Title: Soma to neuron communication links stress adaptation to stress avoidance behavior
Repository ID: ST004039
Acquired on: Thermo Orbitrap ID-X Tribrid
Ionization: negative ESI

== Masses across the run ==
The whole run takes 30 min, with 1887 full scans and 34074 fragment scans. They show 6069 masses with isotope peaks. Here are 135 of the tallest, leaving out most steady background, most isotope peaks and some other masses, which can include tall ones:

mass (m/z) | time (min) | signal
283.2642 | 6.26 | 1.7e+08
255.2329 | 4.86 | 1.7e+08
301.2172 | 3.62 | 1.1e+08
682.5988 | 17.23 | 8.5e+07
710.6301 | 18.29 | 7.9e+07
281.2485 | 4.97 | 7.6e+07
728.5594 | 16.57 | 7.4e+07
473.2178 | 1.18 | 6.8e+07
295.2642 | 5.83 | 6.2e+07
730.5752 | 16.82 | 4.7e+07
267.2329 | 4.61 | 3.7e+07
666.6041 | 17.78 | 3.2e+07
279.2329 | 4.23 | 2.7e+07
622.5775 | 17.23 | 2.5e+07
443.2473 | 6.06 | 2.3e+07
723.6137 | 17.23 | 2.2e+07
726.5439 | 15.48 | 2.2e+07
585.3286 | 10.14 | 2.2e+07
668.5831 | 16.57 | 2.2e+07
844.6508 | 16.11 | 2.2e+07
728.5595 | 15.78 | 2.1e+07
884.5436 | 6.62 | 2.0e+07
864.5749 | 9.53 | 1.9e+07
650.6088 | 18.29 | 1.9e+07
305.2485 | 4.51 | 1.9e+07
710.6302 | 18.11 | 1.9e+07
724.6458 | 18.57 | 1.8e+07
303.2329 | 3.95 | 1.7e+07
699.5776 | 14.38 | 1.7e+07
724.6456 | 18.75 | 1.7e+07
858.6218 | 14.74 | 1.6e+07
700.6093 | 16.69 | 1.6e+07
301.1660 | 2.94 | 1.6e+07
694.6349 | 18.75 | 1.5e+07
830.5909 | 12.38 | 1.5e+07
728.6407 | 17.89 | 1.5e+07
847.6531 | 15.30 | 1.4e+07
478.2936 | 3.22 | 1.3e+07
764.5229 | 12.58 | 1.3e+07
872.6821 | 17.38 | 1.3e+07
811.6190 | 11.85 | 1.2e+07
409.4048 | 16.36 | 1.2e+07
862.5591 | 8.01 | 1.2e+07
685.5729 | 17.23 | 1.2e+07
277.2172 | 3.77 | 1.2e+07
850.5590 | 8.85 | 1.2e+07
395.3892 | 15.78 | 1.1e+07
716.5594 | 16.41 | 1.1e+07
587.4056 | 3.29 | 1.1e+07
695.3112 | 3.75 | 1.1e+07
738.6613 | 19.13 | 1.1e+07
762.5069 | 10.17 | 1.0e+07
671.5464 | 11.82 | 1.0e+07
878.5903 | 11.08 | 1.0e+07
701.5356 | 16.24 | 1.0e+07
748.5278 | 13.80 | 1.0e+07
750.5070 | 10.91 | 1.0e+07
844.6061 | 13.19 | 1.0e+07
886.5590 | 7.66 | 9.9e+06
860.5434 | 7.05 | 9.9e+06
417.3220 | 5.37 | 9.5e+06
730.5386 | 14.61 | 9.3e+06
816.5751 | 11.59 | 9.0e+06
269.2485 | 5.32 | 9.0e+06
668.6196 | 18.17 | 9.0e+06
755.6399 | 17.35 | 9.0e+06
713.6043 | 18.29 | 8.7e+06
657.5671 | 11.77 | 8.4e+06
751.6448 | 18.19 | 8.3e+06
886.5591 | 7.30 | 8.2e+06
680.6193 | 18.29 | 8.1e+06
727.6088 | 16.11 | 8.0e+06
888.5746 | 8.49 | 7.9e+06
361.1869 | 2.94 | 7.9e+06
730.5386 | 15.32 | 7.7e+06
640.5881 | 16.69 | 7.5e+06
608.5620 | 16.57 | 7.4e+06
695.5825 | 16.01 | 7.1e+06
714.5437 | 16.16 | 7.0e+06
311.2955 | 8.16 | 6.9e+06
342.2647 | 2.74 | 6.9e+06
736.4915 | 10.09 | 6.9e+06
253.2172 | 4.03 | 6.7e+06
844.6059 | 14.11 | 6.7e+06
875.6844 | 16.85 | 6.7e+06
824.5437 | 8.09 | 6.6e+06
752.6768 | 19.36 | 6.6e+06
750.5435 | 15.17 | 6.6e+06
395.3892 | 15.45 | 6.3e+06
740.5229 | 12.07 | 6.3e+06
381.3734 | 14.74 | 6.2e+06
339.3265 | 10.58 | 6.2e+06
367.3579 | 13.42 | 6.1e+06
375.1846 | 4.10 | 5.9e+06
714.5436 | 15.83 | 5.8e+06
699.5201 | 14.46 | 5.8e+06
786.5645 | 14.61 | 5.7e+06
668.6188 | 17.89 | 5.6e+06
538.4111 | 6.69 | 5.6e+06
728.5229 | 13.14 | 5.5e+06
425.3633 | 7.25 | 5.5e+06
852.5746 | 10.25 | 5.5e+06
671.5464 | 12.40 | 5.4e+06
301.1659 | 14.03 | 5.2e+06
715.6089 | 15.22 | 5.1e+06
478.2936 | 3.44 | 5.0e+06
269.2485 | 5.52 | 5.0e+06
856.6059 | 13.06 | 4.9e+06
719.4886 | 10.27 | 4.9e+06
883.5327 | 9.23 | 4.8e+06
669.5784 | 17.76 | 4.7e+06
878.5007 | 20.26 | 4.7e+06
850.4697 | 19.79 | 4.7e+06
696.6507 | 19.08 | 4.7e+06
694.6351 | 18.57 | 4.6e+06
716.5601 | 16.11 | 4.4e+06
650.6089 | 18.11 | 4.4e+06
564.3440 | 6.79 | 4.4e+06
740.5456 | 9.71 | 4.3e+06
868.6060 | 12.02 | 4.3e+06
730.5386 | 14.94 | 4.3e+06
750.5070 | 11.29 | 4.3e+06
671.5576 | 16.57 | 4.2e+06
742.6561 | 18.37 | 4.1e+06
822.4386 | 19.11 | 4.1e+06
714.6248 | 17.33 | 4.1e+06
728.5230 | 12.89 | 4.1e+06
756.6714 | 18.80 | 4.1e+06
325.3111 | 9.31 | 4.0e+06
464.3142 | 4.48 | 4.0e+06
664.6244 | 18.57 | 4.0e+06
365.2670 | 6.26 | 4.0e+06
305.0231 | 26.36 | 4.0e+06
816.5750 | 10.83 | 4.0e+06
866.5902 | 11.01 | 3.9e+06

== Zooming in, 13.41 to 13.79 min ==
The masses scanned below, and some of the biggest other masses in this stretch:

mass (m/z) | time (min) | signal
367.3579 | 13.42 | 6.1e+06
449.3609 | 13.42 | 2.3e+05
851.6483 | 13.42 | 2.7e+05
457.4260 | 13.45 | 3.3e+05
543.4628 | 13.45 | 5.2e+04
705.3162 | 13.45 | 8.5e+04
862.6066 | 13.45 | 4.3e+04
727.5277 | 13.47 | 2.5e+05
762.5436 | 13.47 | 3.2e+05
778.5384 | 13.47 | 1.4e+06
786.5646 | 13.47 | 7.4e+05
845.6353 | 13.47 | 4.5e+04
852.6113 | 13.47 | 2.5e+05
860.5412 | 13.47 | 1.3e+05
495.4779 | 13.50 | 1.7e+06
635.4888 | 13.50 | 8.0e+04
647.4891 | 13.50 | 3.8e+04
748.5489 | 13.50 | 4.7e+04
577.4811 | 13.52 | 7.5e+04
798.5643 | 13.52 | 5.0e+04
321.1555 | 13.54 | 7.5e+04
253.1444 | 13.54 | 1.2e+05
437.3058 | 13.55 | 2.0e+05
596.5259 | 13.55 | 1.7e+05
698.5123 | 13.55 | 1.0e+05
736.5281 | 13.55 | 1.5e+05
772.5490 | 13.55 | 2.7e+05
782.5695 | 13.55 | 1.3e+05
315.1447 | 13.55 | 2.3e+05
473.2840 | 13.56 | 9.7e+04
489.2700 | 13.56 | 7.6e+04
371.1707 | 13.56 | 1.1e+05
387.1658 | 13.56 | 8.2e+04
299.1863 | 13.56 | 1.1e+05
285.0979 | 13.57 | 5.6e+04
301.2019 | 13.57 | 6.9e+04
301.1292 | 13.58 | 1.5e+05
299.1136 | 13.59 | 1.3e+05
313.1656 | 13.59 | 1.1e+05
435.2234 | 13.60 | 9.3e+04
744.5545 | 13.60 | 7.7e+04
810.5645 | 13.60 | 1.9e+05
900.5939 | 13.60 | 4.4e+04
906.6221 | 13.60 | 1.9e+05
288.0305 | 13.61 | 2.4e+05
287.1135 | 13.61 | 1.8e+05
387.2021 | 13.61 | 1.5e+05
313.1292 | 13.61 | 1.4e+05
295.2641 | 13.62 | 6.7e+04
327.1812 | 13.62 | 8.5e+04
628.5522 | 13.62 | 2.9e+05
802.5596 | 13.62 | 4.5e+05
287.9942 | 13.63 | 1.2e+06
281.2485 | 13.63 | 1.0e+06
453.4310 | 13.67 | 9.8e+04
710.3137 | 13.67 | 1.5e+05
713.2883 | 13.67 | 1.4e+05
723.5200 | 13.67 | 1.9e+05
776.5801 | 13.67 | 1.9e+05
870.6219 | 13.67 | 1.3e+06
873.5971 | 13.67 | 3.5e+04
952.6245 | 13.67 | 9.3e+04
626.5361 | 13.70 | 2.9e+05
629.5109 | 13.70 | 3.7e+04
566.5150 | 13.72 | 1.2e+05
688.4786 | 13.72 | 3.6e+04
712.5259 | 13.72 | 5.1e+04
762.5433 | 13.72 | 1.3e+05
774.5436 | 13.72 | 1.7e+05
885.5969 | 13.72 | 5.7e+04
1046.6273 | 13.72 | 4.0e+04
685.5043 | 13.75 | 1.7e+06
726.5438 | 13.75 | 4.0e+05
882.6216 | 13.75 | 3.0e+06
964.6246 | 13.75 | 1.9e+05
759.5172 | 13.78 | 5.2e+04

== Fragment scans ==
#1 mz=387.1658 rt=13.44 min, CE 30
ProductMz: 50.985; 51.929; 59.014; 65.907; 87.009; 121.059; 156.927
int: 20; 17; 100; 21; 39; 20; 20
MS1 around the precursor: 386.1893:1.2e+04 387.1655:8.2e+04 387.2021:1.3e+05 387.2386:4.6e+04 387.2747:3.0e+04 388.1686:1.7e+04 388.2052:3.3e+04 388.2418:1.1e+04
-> Ion formula C18H27O9-; adduct and structure open. A better scan would help confirm this. Estimated probability 0.95. The spectrum may be mixed.
Assigned peaks:
  59.014 C2H3O2-
  87.009 C3H3O3-

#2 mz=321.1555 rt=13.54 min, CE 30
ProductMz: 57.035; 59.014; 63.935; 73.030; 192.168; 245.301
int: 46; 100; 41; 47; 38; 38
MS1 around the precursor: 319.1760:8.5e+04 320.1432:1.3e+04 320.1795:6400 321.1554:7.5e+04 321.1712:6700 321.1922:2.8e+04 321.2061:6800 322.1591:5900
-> Best ion formula, uncertain: C14H25O8-. Estimated probability 0.65.
Assigned peaks:
  57.035 C3H5O-
  59.014 C2H3O2-
  73.030 C3H5O2-

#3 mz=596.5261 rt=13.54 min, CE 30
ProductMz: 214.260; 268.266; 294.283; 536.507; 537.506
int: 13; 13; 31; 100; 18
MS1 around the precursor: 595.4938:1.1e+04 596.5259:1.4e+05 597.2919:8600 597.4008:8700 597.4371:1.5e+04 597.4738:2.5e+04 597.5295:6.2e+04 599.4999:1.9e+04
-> Ion formula C36H70NO5-; adduct and structure open.

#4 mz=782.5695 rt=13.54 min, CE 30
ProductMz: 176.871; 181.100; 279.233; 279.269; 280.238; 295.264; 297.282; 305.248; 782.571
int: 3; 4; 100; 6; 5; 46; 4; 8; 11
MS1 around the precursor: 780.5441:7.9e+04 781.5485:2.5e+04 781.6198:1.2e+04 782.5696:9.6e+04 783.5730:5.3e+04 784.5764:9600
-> C44H81NO8P-; most likely C44H82NO8P as [M-H]-. No structure assigned. Estimated probability 0.98. Likely class: Glycerophospholipids.
Assigned peaks:
  279.233 C18H31O2-
  279.269 C19H35O-
  295.264 C19H35O2-
  305.248 C20H33O2-
  782.571 C44H81NO8P- precursor

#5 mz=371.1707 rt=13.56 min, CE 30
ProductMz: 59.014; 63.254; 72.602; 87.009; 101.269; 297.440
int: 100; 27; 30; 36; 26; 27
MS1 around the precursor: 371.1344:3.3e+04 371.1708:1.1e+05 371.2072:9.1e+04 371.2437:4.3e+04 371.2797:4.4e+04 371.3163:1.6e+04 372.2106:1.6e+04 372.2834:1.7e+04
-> Ion formula C18H27O8-; adduct and structure open. Estimated probability 0.99. The spectrum may be mixed.
Assigned peaks:
  59.014 C2H3O2-
  87.009 C3H3O3-

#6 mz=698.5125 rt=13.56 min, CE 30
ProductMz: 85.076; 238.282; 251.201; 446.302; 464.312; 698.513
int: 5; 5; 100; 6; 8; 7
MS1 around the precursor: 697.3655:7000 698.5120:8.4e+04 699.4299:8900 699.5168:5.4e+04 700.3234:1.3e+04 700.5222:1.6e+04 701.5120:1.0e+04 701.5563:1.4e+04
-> Ion formula C39H73NO7P-; adduct and structure open. Estimated probability 0.98.
Assigned peaks:
  251.201 C16H27O2-
  698.513 C39H73NO7P- precursor

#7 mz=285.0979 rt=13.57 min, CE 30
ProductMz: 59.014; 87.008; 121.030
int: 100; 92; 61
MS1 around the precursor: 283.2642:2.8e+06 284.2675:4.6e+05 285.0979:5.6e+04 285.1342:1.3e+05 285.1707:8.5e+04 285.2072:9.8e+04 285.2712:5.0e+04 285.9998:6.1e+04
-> Best ion formula, uncertain: C13H17O7-. A better scan would help confirm this. Estimated probability 0.83. The spectrum may be mixed.
Assigned peaks:
  59.014 C2H3O2-
  87.008 C3H3O3-
  121.030 C7H5O2-

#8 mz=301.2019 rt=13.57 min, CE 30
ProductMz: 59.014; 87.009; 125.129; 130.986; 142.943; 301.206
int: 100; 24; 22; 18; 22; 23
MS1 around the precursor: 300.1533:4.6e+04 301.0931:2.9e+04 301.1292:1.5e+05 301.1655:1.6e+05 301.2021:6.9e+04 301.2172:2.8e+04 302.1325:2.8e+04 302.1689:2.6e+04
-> Best ion formula, uncertain: C16H29O5-. Estimated probability 0.89. The spectrum may be mixed.
Assigned peaks:
  59.014 C2H3O2-
  87.009 C3H3O3-
  301.206 C16H29O5- precursor

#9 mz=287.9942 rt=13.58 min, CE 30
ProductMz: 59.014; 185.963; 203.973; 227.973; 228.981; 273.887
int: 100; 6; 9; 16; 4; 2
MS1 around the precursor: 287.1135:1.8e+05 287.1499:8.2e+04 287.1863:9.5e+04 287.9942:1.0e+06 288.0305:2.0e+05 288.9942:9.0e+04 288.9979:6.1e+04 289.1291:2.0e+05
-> Losses from the precursor: C2H4O2 to 227.973. Tentative formulas, best first: C8H8N3O5P2- 0.62; C6H11NO8PS- 0.14. If right, neutral C8H9N3O5P2, [M-H]-. Under C8H8N3O5P2-: fragment formulas: 227.973 C6H4N3O3P2-, 203.973 C4H4N3O3P2-, 59.014 C2H3O2-.

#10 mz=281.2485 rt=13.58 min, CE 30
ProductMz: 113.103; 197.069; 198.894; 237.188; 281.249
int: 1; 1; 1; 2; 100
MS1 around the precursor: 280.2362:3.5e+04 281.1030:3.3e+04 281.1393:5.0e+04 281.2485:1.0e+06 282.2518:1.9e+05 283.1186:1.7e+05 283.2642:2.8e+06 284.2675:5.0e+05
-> Best ion formula, uncertain: C18H33O2-. A better scan would help confirm this.

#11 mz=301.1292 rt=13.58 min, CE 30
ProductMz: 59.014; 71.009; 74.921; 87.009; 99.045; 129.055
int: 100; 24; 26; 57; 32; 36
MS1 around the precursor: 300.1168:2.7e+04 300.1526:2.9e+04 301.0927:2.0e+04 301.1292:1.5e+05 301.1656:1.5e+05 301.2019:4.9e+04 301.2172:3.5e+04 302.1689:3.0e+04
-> Best ion formula, uncertain: C14H21O7-. Estimated probability 0.68. The spectrum may be mixed.
Assigned peaks:
  59.014 C2H3O2-
  87.009 C3H3O3-
  99.045 C5H7O2-
  129.055 C6H9O3-

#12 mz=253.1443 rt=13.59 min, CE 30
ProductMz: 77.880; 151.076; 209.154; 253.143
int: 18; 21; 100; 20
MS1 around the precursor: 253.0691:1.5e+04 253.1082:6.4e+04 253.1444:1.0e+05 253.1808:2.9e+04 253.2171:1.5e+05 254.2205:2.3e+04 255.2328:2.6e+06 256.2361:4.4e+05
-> C14H21O4-; most likely C14H22O4 as [M-H]-. No structure assigned. Estimated probability 0.77. The spectrum may be mixed.
Possible structures for C14H22O4 [M-H]- (probability):
  C=C1C(=O)OC(CCCCCCCC)C1C(=O)O 0.26
  4-methyl-2-octyl-5-oxo-2H-furan-3-carboxylic acid, CCCCCCCCC1OC(=O)C(C)=C1C(=O)O 0.03
  none of these 0.71
Assigned peaks:
  151.076 C9H11O2-
  209.154 C13H21O2- loss of CO2
  253.143 C14H21O4- precursor

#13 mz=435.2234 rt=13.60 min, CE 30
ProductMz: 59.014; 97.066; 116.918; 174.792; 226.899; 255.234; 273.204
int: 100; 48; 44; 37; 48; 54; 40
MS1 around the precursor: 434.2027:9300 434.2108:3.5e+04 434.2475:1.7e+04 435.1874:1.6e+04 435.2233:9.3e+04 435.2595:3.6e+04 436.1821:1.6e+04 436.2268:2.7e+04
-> Ion formula C20H35O10-; adduct and structure open. A better scan would help confirm this.

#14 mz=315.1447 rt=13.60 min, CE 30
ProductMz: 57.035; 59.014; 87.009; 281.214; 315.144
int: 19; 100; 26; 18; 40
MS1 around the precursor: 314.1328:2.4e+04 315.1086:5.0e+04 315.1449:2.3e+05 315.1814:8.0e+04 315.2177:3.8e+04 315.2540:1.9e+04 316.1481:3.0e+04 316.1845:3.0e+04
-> Best ion formula, uncertain: C15H23O7-. Estimated probability 0.72.
Assigned peaks:
  57.035 C3H5O-
  59.014 C2H3O2-
  87.009 C3H3O3-
  315.144 C15H23O7- precursor

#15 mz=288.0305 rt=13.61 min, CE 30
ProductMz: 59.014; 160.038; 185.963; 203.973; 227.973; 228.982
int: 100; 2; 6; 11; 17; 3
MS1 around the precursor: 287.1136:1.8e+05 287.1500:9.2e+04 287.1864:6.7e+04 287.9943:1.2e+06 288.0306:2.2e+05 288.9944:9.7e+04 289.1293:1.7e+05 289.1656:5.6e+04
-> Tentative formulas, best first: C11H12Cl2N3O2- 0.12. The spectrum may be mixed.

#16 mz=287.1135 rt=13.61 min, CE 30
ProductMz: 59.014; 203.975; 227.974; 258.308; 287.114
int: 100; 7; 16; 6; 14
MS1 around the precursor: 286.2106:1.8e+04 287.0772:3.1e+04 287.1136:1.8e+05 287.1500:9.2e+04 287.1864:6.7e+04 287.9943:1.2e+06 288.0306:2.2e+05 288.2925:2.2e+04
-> Best ion formula, uncertain: C13H19O7-. Estimated probability 0.56. The spectrum may be mixed.
Assigned peaks:
  59.014 C2H3O2-
  287.114 C13H19O7- precursor

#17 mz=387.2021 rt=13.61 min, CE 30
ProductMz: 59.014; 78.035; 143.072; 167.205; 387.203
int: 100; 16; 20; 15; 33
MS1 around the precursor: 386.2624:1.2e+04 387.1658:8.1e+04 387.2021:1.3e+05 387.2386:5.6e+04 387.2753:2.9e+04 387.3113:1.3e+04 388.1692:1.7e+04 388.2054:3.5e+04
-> Best ion formula, uncertain: C19H31O8-. Estimated probability 0.72. The spectrum may be mixed.
Assigned peaks:
  59.014 C2H3O2-
  143.072 C7H11O3-
  387.203 C19H31O8- precursor

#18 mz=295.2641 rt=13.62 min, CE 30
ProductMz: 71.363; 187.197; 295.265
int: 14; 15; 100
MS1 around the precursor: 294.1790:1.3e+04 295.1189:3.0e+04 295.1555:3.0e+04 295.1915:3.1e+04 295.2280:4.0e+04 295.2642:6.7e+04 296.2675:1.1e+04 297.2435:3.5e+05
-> Ion formula C19H35O2-; adduct and structure open. Possibly formed in the source. The spectrum may be mixed.

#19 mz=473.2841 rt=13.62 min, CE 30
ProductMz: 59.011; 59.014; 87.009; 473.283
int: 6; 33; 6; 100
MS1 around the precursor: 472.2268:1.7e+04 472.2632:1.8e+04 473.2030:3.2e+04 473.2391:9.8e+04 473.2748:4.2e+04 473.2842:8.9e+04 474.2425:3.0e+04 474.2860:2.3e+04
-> Tentatively (2,4-ditert-butylphenyl) 3,5-ditert-butyl-4-hydroxybenzoate, CC(C)(C)c1ccc(OC(=O)c2cc(C(C)(C)C)c(O)c(C(C)(C)C)c2)c(C(C)(C)C)c1 (C29H42O3, [M+Cl]-). This ion alone may not settle the call. Estimated probability 0.57. The spectrum may be mixed.
Assigned peaks:
  59.014 C2H3O2-
  87.009 C3H3O3-
  473.283 C29H42ClO3- precursor

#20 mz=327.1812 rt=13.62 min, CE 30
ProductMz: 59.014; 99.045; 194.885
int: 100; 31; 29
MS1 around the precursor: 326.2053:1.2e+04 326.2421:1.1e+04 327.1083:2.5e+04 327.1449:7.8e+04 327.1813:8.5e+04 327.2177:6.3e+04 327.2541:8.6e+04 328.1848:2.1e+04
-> Best ion formula, uncertain: C17H27O6-. Estimated probability 0.85. The spectrum may be mixed.
Assigned peaks:
  59.014 C2H3O2-
  99.045 C5H7O2-

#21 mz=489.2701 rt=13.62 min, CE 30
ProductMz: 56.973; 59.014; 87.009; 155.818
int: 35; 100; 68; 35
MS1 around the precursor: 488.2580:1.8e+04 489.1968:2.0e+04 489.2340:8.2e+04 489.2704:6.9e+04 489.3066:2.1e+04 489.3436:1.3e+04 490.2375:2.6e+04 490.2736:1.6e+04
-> Best ion formula, uncertain: C24H41O10-. A better scan would help confirm this. Estimated probability 0.88. The spectrum may be mixed.
Assigned peaks:
  59.014 C2H3O2-
  87.009 C3H3O3-

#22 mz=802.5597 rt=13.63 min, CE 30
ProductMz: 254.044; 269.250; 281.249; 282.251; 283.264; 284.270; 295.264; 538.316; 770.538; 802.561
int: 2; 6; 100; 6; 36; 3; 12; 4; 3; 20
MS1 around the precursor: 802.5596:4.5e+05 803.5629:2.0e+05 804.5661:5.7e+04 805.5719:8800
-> Best ion formula, uncertain: C43H81NO10P-. Estimated probability 0.67. Likely class: Glycerophospholipids.
Possible structures for C43H82NO10P [M-H]- (probability):
  CCCCCCCCC=CCCCCCCCC(=O)OC(COC(=O)CCCCCCCCCCCCCCCCC)COP(=O)(O)OCCNCC(=O)O 0.07
  CCCCCCCCC=CCCCCCCCC(=O)OCC(COP(=O)(O)OCC(N)(CO)CO)OC(=O)CCCCCCCC=CCCCCCCCC 0.05
  none of these 0.88
Assigned peaks:
  281.249 C18H33O2-
  283.264 C18H35O2-
  295.264 C19H35O2-
  538.316 C25H49NO9P-
  802.561 C43H81NO10P- precursor

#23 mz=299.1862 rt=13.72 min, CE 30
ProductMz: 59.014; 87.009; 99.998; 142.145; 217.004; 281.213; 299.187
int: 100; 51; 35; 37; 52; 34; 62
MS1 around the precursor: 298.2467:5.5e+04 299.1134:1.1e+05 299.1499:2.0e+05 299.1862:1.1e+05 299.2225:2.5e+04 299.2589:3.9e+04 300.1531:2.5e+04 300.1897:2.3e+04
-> Best ion formula, uncertain: C16H27O5-. The spectrum may be mixed.

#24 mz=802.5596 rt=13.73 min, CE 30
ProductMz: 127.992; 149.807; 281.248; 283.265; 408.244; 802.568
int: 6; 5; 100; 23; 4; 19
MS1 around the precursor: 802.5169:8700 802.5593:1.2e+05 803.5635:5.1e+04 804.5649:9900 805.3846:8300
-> Probably PS 37:1, C43H82NO10P, as [M-H]-. Estimated probability 0.72.
Assigned peaks:
  281.248 C18H33O2-
  802.568 C43H81NO10P- precursor

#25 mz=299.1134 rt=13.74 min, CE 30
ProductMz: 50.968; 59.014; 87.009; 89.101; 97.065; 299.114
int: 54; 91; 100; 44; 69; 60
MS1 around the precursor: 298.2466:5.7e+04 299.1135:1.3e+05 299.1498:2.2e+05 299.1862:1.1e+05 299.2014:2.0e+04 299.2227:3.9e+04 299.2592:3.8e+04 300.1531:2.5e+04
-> Best ion formula, uncertain: C14H19O7-. Estimated probability 0.87. The spectrum may be mixed.
Assigned peaks:
  59.014 C2H3O2-
  87.009 C3H3O3-
  97.065 C6H9O-
  299.114 C14H19O7- precursor

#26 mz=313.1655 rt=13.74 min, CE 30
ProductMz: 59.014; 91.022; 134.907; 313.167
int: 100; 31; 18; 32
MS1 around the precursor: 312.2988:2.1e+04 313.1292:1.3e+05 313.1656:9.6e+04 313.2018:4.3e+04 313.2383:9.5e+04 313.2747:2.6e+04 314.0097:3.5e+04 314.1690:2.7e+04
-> Best ion formula, uncertain: C16H25O6-. A better scan would help confirm this. Estimated probability 0.87. The spectrum may be mixed.
Assigned peaks:
  59.014 C2H3O2-
  313.167 C16H25O6- precursor

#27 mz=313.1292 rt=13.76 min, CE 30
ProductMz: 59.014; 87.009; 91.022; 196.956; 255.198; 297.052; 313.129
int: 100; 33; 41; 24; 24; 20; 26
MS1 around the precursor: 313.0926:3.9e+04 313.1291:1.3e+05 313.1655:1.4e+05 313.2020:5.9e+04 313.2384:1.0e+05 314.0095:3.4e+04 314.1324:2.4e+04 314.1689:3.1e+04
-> Best ion formula, uncertain: C15H21O7-. A better scan would help confirm this. Estimated probability 0.71. The spectrum may be mixed.
Assigned peaks:
  59.014 C2H3O2-
  87.009 C3H3O3-
  313.129 C15H21O7- precursor

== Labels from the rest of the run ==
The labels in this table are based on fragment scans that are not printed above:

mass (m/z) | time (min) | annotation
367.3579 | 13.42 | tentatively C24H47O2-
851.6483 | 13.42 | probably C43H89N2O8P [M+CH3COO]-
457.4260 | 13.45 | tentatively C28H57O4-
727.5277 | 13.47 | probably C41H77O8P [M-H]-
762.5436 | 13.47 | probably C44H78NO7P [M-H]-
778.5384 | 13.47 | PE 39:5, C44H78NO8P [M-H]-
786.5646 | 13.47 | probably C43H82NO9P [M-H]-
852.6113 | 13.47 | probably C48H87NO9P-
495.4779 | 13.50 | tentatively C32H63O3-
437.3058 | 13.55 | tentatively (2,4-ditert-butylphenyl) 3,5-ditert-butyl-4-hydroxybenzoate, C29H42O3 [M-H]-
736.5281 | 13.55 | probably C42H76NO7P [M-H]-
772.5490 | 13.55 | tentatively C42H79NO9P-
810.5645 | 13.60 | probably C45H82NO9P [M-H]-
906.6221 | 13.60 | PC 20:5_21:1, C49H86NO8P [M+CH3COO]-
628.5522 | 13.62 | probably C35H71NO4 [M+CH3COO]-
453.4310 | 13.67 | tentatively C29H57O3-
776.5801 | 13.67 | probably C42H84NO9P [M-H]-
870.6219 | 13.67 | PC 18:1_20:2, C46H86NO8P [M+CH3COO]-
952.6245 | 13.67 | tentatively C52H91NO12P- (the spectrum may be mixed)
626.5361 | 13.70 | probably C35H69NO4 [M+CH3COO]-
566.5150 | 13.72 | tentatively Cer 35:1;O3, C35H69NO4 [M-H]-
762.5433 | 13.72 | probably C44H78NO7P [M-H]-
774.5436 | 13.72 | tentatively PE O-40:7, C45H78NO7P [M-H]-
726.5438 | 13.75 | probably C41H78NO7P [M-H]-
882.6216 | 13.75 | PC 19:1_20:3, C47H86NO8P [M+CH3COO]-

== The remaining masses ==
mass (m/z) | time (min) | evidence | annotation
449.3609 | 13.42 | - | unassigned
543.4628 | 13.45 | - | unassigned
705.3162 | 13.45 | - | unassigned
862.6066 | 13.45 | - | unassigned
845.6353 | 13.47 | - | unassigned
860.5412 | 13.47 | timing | probably [M-H+CH3COONa]- of the molecule that gives 778.5384 (PE 39:5)
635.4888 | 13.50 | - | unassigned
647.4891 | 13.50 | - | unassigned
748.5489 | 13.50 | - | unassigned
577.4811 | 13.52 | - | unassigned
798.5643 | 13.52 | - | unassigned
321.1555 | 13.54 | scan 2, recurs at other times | tentatively C14H25O8- (perhaps background, or a peak's tail)
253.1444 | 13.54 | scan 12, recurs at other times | probably C14H22O4 [M-H]- (the spectrum may be mixed) (perhaps background, or a peak's tail)
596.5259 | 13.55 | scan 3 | probably C36H70NO5-
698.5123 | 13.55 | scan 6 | C39H73NO7P-
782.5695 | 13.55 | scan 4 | probably C44H82NO8P [M-H]-
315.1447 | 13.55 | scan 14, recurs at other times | tentatively C15H23O7- (perhaps background, or a peak's tail)
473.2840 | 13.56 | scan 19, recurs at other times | tentatively (2,4-ditert-butylphenyl) 3,5-ditert-butyl-4-hydroxybenzoate, C29H42O3 [M+Cl]- (the spectrum may be mixed) (perhaps background, or a peak's tail)
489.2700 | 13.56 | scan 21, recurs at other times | tentatively C24H41O10- (the spectrum may be mixed) (perhaps background, or a peak's tail)
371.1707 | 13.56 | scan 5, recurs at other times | C18H27O8- (the spectrum may be mixed) (perhaps background, or a peak's tail)
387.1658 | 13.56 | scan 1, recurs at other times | probably C18H27O9- (the spectrum may be mixed) (perhaps background, or a peak's tail)
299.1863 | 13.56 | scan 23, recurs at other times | tentatively C16H27O5- (the spectrum may be mixed) (perhaps background, or a peak's tail)
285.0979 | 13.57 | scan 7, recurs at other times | tentatively C13H17O7- (the spectrum may be mixed) (perhaps background, or a peak's tail)
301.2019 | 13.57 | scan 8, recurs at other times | tentatively C16H29O5- (the spectrum may be mixed) (perhaps background, or a peak's tail)
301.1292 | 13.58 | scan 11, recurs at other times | tentatively C14H21O7- (the spectrum may be mixed) (perhaps background, or a peak's tail)
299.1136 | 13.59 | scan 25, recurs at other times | tentatively C14H19O7- (the spectrum may be mixed) (perhaps background, or a peak's tail)
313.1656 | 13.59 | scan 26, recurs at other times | tentatively C16H25O6- (the spectrum may be mixed) (perhaps background, or a peak's tail)
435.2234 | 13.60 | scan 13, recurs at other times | probably C20H35O10- (perhaps background, or a peak's tail)
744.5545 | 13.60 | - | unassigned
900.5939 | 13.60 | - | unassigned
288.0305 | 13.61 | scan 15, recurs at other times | unassigned (perhaps background, or a peak's tail)
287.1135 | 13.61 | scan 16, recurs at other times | tentatively C13H19O7- (the spectrum may be mixed) (perhaps background, or a peak's tail)
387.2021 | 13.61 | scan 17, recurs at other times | tentatively C19H31O8- (the spectrum may be mixed) (perhaps background, or a peak's tail)
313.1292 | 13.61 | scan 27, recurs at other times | tentatively C15H21O7- (the spectrum may be mixed) (perhaps background, or a peak's tail)
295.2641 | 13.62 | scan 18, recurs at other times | probably C19H35O2- (the spectrum may be mixed) (perhaps background, or a peak's tail)
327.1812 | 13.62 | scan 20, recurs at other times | tentatively C17H27O6- (the spectrum may be mixed) (perhaps background, or a peak's tail)
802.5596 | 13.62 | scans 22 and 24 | likely PS 37:1, C43H82NO10P [M-H]-
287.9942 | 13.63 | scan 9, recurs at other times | unassigned (perhaps background, or a peak's tail)
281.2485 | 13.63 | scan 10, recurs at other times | tentatively C18H33O2- (perhaps background, or a peak's tail)
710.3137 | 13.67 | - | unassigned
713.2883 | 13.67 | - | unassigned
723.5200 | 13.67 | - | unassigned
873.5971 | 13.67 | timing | probably [M+NO3]- of the molecule that gives 870.6219 (PC 18:1_20:2)
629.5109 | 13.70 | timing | probably [M+NO3]- of the molecule that gives 566.5150 (tentatively Cer 35:1;O3)
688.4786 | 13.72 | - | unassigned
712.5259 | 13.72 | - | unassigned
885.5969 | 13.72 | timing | probably [M+NO3]- of the molecule that gives 882.6216 (PC 19:1_20:3)
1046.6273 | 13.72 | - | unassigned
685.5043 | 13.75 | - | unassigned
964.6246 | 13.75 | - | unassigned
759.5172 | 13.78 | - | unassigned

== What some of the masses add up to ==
- At 13.47 min, 2 masses probably come from one molecule, PE 39:5 (C44H78NO8P): 778.5384 [M-H]- and 860.5412 [M-H+CH3COONa]-.
- At 13.67 min, 2 masses probably come from one molecule, PC 18:1_20:2 (C46H86NO8P): 870.6219 [M+CH3COO]- and 873.5971 [M+NO3]-.
- At 13.72 min, 2 masses probably come from one molecule, tentatively Cer 35:1;O3 (C35H69NO4): 566.5150 [M-H]- and 629.5109 [M+NO3]-.
- At 13.75 min, 2 masses probably come from one molecule, PC 19:1_20:3 (C47H86NO8P): 882.6216 [M+CH3COO]- and 885.5969 [M+NO3]-.